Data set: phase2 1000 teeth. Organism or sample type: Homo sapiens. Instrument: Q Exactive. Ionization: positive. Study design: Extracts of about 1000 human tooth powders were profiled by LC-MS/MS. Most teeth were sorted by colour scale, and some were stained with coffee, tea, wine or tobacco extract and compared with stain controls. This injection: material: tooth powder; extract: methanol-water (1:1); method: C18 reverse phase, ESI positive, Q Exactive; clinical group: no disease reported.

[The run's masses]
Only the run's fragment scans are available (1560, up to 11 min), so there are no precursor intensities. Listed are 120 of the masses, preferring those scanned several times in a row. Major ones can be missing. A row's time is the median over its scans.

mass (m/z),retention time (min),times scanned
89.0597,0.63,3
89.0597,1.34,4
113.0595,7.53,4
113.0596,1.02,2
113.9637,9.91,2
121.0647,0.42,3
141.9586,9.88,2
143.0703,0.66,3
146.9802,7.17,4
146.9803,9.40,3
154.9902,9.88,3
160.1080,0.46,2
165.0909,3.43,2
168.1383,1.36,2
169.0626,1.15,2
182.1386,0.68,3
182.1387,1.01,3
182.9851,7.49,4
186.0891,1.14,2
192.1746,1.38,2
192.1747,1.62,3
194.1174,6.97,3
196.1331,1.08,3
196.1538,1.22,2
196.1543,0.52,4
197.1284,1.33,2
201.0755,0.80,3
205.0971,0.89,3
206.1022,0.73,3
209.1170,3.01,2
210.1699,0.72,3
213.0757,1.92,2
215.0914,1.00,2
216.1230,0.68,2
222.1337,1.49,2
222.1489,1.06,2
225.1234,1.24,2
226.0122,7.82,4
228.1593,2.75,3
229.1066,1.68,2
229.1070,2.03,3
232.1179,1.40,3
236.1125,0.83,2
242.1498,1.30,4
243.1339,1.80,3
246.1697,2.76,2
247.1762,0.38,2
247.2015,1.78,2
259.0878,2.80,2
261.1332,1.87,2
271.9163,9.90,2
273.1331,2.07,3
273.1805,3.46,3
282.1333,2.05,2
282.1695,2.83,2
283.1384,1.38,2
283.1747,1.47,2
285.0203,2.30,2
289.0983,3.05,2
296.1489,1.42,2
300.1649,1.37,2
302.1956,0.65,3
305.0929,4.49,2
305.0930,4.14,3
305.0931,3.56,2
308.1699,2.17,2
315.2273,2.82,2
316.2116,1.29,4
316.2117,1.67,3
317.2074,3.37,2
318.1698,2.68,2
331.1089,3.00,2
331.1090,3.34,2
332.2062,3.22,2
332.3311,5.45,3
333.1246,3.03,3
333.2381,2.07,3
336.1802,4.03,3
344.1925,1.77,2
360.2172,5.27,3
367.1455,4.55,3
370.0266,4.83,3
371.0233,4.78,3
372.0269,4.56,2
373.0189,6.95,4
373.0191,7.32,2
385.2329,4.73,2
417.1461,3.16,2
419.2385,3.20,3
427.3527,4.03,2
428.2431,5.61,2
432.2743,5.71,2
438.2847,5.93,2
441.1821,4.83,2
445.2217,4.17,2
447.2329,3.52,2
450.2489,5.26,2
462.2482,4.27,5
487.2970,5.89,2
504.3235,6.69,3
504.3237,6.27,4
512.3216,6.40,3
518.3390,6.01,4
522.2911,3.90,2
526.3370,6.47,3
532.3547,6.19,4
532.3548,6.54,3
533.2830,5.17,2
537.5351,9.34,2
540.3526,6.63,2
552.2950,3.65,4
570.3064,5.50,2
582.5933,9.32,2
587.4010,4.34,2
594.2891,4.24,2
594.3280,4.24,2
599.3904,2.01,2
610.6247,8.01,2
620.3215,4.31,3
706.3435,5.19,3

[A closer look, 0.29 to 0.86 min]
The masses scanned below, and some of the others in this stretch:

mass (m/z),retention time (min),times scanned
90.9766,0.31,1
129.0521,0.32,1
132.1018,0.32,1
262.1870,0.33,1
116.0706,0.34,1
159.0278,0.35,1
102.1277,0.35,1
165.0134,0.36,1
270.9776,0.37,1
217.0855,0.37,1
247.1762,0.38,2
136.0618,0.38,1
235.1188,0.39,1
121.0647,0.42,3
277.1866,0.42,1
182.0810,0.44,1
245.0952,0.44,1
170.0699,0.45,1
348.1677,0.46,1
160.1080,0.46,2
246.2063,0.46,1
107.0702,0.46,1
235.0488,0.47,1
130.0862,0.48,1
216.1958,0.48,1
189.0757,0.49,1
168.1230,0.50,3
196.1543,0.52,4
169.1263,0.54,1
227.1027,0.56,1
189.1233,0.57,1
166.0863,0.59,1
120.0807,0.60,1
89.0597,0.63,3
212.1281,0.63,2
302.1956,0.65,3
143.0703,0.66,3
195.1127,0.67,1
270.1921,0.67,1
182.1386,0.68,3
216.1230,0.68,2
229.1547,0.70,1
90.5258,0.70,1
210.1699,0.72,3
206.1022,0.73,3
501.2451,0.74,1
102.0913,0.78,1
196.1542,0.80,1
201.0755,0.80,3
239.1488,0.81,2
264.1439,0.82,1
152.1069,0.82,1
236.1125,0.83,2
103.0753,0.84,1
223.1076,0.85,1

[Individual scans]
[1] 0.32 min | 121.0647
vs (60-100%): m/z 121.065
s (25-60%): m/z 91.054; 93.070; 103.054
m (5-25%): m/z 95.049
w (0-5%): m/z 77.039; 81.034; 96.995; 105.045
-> Composition C8H9O+; not identified further.
Peaks:
91.054: C7H7+ (CH2O lost)
93.070: C7H9+ (CO lost)
95.049: C6H7O+ (C2H2 lost)
103.054: C8H7+ (H2O lost)
121.065: precursor

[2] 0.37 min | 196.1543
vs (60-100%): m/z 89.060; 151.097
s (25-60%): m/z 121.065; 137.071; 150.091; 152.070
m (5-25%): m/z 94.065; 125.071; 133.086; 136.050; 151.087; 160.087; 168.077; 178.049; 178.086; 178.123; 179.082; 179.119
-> Ion formula probably C8H22NO4+. Another ion of the same compound would help confirm this.
Peaks:
89.060: C4H9O2+
94.065: C6H8N+
133.086: C6H13O3+
151.097: C6H15O4+ (C2H7N lost)

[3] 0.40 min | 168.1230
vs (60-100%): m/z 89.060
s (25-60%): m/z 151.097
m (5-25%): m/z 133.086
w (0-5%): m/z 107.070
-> Likely Triethylene glycol, OCCOCCOCCO (C6H14O4, [M+NH4]+). Likely class: Organooxygen compounds.
Candidates for C6H14O4 [M+NH4]+, with the chance of each:
Triethylene glycol, OCCOCCOCCO, p=81%
not listed, p=19%
Peaks:
89.060: C4H9O2+
107.070: C4H11O3+ (C2H7NO lost)
133.086: C6H13O3+ (H2O + NH3 lost)
151.097: C6H15O4+ (NH3 lost)

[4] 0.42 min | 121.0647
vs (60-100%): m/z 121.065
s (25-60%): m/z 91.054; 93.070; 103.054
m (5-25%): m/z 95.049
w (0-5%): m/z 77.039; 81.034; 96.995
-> Composition C8H9O+; not identified further.
Peaks:
91.054: C7H7+ (CH2O lost)
93.070: C7H9+ (CO lost)
95.049: C6H7O+ (C2H2 lost)
103.054: C8H7+ (H2O lost)
121.065: precursor

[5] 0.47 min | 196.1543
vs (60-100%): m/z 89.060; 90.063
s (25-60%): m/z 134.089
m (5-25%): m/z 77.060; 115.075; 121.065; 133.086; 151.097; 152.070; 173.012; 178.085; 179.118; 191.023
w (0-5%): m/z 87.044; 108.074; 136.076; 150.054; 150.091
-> Ion formula probably C8H22NO4+.
Candidates for C8H18O4 [M+NH4]+, with the chance of each:
2-[2-(2-Ethoxyethoxy)ethoxy]ethanol, CCOCCOCCOCCO, p=34%
not listed, p=66%
Peaks:
77.060: C3H9O2+
89.060: C4H9O2+
115.075: C6H11O2+
133.086: C6H13O3+
151.097: C6H15O4+ (C2H7N lost)

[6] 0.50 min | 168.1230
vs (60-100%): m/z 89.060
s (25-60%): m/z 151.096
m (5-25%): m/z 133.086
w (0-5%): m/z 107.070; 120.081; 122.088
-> Likely Triethylene glycol, OCCOCCOCCO (C6H14O4, [M+NH4]+). Likely class: Organooxygen compounds.
Candidates for C6H14O4 [M+NH4]+, with the chance of each:
Triethylene glycol, OCCOCCOCCO, p=81%
not listed, p=19%
Peaks:
89.060: C4H9O2+
107.070: C4H11O3+ (C2H7NO lost)
133.086: C6H13O3+ (H2O + NH3 lost)
151.096: C6H15O4+ (NH3 lost)

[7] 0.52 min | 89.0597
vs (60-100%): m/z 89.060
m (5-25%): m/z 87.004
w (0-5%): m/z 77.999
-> Ion formula probably C4H9O2+. A better scan would help confirm this.

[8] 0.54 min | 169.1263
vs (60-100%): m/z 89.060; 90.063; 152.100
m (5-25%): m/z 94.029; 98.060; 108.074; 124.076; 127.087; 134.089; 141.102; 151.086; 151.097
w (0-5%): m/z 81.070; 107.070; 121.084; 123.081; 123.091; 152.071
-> Composition C6H18NO4+; not identified further. What was isolated is the M+1 isotope of that ion.

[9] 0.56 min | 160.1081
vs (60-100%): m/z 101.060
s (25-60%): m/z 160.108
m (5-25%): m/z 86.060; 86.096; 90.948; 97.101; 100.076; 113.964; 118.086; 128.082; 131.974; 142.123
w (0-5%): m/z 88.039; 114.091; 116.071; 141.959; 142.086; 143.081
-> Ion C6H14N3O2+, likely [M+H]+ of C6H13N3O2; structure open. Likely class: Carboxylic acids and derivatives.
Candidates for C6H13N3O2 [M+H]+, with the chance of each:
Guanidinobutyric acid methyl ester, COC(=O)CCCNC(=N)N, p=37%
delta-guanidinovaleric acid, N=C(N)NCCCCC(=O)O, p=7%
not listed, p=56%
Peaks:
86.060: C4H8NO+ (C2H6N2O lost)
86.096: C5H12N+ (CH2N2O2 lost)
100.076: C5H10NO+ (CH4N2O lost)
101.060: C5H9O2+ (CH5N3 lost)
118.086: C5H12NO2+ (CH2N2 lost)
128.082: C5H10N3O+ (CH4O lost)
160.108: precursor

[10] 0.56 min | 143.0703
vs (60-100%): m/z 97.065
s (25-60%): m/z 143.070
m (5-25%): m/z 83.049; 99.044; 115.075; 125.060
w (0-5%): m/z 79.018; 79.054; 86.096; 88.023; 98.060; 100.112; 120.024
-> Composition C7H11O3+; not identified further.
Peaks:
79.018: C5H3O+
79.054: C6H7+ (CH2O2 + H2O lost)
83.049: C5H7O+ (C2H4O2 lost)
97.065: C6H9O+ (CH2O2 lost)
99.044: C5H7O2+ (C2H4O lost)
115.075: C6H11O2+ (CO lost)
125.060: C7H9O2+ (H2O lost)
143.070: precursor

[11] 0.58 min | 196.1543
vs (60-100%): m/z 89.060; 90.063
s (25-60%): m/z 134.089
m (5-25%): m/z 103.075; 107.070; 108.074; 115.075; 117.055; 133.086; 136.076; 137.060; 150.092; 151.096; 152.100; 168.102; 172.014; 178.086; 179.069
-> Ion formula probably C8H22NO4+. Some main peaks are unassigned, so the spectrum may be mixed.

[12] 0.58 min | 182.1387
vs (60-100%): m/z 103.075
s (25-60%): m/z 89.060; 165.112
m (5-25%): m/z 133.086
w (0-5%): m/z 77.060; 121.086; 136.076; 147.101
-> Likely Triethylene glycol monomethyl ether, COCCOCCOCCO (C7H16O4, [M+NH4]+). Likely class: Organooxygen compounds.
Candidates for C7H16O4 [M+NH4]+, with the chance of each:
Triethylene glycol monomethyl ether, COCCOCCOCCO, p=80%
not listed, p=20%
Peaks:
89.060: C4H9O2+
103.075: C5H11O2+
133.086: C6H13O3+
165.112: C7H17O4+ (NH3 lost)

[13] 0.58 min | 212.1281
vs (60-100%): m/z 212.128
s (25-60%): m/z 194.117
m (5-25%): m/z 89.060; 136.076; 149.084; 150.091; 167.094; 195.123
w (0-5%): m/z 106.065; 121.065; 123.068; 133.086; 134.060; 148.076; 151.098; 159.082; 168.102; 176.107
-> Composition C11H18NO3+; not identified further.
Peaks:
121.065: C8H9O+ (C3H9NO2 lost)
134.060: C8H8NO+
136.076: C8H10NO+ (C3H8O2 lost)
149.084: C9H11NO+•
150.091: C9H12NO+ (C2H6O2 lost)
167.094: C9H13NO2+•
168.102: C9H14NO2+ (C2H4O lost)
176.107: C11H14NO+ (2 H2O lost)
194.117: C11H16NO2+ (H2O lost)
212.128: precursor

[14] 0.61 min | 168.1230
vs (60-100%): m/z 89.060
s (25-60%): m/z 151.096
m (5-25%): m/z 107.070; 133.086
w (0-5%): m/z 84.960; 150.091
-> Likely Triethylene glycol, OCCOCCOCCO (C6H14O4, [M+NH4]+). Likely class: Organooxygen compounds.
Candidates for C6H14O4 [M+NH4]+, with the chance of each:
Triethylene glycol, OCCOCCOCCO, p=81%
not listed, p=19%
Peaks:
89.060: C4H9O2+
107.070: C4H11O3+ (C2H7NO lost)
133.086: C6H13O3+ (H2O + NH3 lost)
151.096: C6H15O4+ (NH3 lost)

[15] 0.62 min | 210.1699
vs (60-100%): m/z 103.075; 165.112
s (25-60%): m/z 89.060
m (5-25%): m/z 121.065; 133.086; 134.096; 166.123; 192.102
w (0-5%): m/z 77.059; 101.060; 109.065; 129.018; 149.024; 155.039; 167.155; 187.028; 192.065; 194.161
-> Ion C9H24NO4+, likely [M+NH4]+ of C9H20O4; structure open. Likely class: Organooxygen compounds.
Peaks:
89.060: C4H9O2+
103.075: C5H11O2+
133.086: C6H13O3+
165.112: C7H17O4+ (C2H7N lost)

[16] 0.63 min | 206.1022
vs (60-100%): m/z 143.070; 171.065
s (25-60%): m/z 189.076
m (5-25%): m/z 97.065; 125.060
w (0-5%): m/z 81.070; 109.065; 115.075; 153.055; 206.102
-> Ion C8H16NO5+, likely [M+NH4]+ of C8H12O5; structure open.
Peaks:
97.065: C6H9O+
125.060: C7H9O2+
143.070: C7H11O3+ (CH5NO2 lost)
171.065: C8H11O4+ (H2O + NH3 lost)
189.076: C8H13O5+ (NH3 lost)
206.102: precursor

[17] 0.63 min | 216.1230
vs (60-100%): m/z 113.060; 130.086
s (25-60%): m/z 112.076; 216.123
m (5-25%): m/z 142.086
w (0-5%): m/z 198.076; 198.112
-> Composition C10H18NO4+; not identified further. Likely class: Carboxylic acids and derivatives.
Peaks:
112.076: C6H10NO+
113.060: C6H9O2+
130.086: C6H12NO2+ (C4H6O2 lost)
142.086: C7H12NO2+ (C3H6O2 lost)
216.123: precursor

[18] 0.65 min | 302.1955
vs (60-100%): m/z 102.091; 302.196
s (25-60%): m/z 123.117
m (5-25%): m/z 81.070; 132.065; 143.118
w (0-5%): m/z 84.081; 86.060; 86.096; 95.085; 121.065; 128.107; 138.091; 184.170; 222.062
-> Tentatively CC1(C)CC(OC(=O)CCC(=O)O)CC(C)(C)N1CCO (C15H27NO5, [M+H]+).
Candidates for C15H27NO5 [M+H]+, with the chance of each:
CC1(C)CC(OC(=O)CCC(=O)O)CC(C)(C)N1CCO, p=56%
CC1(C)CC(O)CC(C)(C)N1CCOC(=O)CCC(=O)O, p=7%
CCON1C(C)(C)CC(OC(=O)CCC(=O)O)CC1(C)C, p=3%
not listed, p=34%
Peaks:
81.070: C6H9+
84.081: C5H10N+
102.091: C5H12NO+
123.117: C9H15+
128.107: C7H14NO+
132.065: C5H10NO3+
302.196: precursor

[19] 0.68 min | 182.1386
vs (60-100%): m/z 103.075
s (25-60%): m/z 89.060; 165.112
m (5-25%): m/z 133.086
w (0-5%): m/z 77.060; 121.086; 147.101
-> Likely Triethylene glycol monomethyl ether, COCCOCCOCCO (C7H16O4, [M+NH4]+). Likely class: Organooxygen compounds.
Candidates for C7H16O4 [M+NH4]+, with the chance of each:
Triethylene glycol monomethyl ether, COCCOCCOCCO, p=80%
not listed, p=20%
Peaks:
89.060: C4H9O2+
103.075: C5H11O2+
133.086: C6H13O3+
165.112: C7H17O4+ (NH3 lost)

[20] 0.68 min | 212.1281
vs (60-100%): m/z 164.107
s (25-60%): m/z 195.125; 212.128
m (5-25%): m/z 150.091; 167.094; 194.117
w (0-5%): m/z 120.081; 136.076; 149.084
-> Ion C11H18NO3+, likely [M+H]+ of C11H17NO3; structure open.
Candidates for C11H17NO3 [M+H]+, with the chance of each:
N,N-bis(2-hydroxyethyl)-4-methylbenzeneamine oxide, Cc1ccc([N+]([O-])(CCO)CCO)cc1, p=23%
5-[bis(2-hydroxyethyl)amino]-2-methylphenol, Cc1ccc(N(CCO)CCO)cc1O, p=5%
2-[N-(2-hydroxyethyl)-3-methoxyanilino]ethanol, COc1cccc(N(CCO)CCO)c1, p=3%
not listed, p=69%
Peaks:
136.076: C8H10NO+ (C3H8O2 lost)
150.091: C9H12NO+ (C2H6O2 lost)
164.107: C10H14NO+ (CH4O2 lost)
194.117: C11H16NO2+ (H2O lost)
195.125: C11H17NO2+•
212.128: precursor

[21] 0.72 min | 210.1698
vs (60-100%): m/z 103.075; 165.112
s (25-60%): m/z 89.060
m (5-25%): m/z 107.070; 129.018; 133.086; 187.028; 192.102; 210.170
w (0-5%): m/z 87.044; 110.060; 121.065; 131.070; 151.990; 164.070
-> Ion C9H24NO4+, likely [M+NH4]+ of C9H20O4; structure open. Likely class: Organooxygen compounds.
Peaks:
89.060: C4H9O2+
103.075: C5H11O2+
107.070: C4H11O3+
133.086: C6H13O3+
165.112: C7H17O4+ (C2H7N lost)
210.170: precursor

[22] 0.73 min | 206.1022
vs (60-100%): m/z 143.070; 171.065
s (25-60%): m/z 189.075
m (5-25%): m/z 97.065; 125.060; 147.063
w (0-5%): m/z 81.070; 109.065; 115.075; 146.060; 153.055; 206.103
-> Ion C8H16NO5+, likely [M+NH4]+ of C8H12O5; structure open.
Peaks:
97.065: C6H9O+
125.060: C7H9O2+
143.070: C7H11O3+ (CH5NO2 lost)
171.065: C8H11O4+ (H2O + NH3 lost)
189.075: C8H13O5+ (NH3 lost)
206.103: precursor

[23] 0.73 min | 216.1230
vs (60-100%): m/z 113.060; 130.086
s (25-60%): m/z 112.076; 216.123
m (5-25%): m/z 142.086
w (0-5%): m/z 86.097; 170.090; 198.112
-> Composition C10H18NO4+; not identified further. Likely class: Carboxylic acids and derivatives.
Peaks:
112.076: C6H10NO+
113.060: C6H9O2+
130.086: C6H12NO2+ (C4H6O2 lost)
142.086: C7H12NO2+ (C3H6O2 lost)
216.123: precursor

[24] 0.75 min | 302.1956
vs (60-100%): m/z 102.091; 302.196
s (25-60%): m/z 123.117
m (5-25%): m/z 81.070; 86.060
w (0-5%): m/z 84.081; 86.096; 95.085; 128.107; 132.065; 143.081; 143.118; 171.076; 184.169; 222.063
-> Tentatively CC1(C)CC(OC(=O)CCC(=O)O)CC(C)(C)N1CCO (C15H27NO5, [M+H]+).
Candidates for C15H27NO5 [M+H]+, with the chance of each:
CC1(C)CC(OC(=O)CCC(=O)O)CC(C)(C)N1CCO, p=56%
CC1(C)CC(O)CC(C)(C)N1CCOC(=O)CCC(=O)O, p=7%
CCON1C(C)(C)CC(OC(=O)CCC(=O)O)CC1(C)C, p=3%
not listed, p=34%
Peaks:
81.070: C6H9+
84.081: C5H10N+
86.060: C4H8NO+
102.091: C5H12NO+
123.117: C9H15+
302.196: precursor

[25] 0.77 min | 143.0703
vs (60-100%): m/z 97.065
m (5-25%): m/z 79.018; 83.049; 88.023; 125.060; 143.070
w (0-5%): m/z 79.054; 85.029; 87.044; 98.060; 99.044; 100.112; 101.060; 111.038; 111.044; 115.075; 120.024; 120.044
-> Composition C7H11O3+; not identified further.
Peaks:
79.018: C5H3O+
79.054: C6H7+ (CH2O2 + H2O lost)
83.049: C5H7O+ (C2H4O2 lost)
97.065: C6H9O+ (CH2O2 lost)
111.044: C6H7O2+ (CH4O lost)
125.060: C7H9O2+ (H2O lost)
143.070: precursor

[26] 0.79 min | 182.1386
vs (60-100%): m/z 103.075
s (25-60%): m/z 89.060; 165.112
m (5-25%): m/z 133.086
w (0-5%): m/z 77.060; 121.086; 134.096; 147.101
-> Likely Triethylene glycol monomethyl ether, COCCOCCOCCO (C7H16O4, [M+NH4]+). Likely class: Organooxygen compounds.
Candidates for C7H16O4 [M+NH4]+, with the chance of each:
Triethylene glycol monomethyl ether, COCCOCCOCCO, p=80%
not listed, p=20%
Peaks:
89.060: C4H9O2+
103.075: C5H11O2+
133.086: C6H13O3+
165.112: C7H17O4+ (NH3 lost)

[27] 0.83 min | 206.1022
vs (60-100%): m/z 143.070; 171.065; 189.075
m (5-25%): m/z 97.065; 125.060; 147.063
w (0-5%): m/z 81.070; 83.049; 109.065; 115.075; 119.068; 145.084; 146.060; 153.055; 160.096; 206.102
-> Ion C8H16NO5+, likely [M+NH4]+ of C8H12O5; structure open.
Peaks:
97.065: C6H9O+
125.060: C7H9O2+
143.070: C7H11O3+ (CH5NO2 lost)
171.065: C8H11O4+ (H2O + NH3 lost)
189.075: C8H13O5+ (NH3 lost)
206.102: precursor

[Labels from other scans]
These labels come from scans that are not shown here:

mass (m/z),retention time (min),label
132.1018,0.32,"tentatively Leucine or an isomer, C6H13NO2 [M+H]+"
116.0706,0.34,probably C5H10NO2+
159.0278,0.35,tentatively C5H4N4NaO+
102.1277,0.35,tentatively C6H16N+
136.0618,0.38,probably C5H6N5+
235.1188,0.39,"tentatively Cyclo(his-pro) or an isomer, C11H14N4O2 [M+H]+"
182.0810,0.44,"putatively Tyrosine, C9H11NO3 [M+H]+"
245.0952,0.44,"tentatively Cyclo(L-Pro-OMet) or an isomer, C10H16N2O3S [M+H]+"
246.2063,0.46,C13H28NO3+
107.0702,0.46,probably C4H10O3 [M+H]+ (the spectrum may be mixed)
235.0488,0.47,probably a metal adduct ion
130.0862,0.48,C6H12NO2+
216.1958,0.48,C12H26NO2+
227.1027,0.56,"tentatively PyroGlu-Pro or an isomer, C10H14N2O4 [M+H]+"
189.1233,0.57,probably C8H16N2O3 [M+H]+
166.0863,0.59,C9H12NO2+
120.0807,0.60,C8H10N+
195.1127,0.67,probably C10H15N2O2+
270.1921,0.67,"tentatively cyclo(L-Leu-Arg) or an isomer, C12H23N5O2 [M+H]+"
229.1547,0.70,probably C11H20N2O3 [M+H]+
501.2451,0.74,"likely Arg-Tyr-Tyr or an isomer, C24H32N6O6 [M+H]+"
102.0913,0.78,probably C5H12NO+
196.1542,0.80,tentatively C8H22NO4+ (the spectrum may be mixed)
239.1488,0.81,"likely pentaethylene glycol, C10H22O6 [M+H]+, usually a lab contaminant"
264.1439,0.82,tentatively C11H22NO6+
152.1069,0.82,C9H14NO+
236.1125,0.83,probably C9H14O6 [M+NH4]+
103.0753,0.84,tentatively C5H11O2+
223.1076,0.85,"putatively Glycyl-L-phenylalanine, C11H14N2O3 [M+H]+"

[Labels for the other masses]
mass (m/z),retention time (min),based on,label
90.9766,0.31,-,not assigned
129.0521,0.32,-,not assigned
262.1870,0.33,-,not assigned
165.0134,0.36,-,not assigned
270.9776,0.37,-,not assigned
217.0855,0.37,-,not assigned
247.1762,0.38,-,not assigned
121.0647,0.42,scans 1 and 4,C8H9O+
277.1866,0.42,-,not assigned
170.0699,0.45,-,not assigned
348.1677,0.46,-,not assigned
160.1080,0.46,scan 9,probably C6H13N3O2 [M+H]+
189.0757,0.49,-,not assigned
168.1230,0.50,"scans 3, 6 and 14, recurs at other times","likely Triethylene glycol, C6H14O4 [M+NH4]+, usually a lab contaminant (perhaps background, or a peak's tail)"
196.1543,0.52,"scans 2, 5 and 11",tentatively C8H22NO4+
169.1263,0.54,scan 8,perhaps an isotope peak of C6H18NO4+
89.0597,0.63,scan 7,tentatively C4H9O2+
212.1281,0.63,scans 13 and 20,probably C11H17NO3 [M+H]+
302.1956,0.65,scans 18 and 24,"tentatively CC1(C)CC(OC(=O)CCC(=O)O)CC(C)(C)N1CCO, C15H27NO5 [M+H]+, usually a lab contaminant"
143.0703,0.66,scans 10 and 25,C7H11O3+
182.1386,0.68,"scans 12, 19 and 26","likely Triethylene glycol monomethyl ether, C7H16O4 [M+NH4]+, usually a lab contaminant"
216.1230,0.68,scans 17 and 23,C10H18NO4+
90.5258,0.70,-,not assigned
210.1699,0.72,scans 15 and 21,probably C9H20O4 [M+NH4]+
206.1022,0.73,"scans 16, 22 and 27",probably C8H12O5 [M+NH4]+
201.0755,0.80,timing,probably [M+H-H2O]+ of the molecule that gives 236.1125 (C9H14O6)

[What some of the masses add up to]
- At 0.83 min, 2 masses probably come from one molecule, C9H14O6: 236.1125 [M+NH4]+ and 201.0755 [M+H-H2O]+.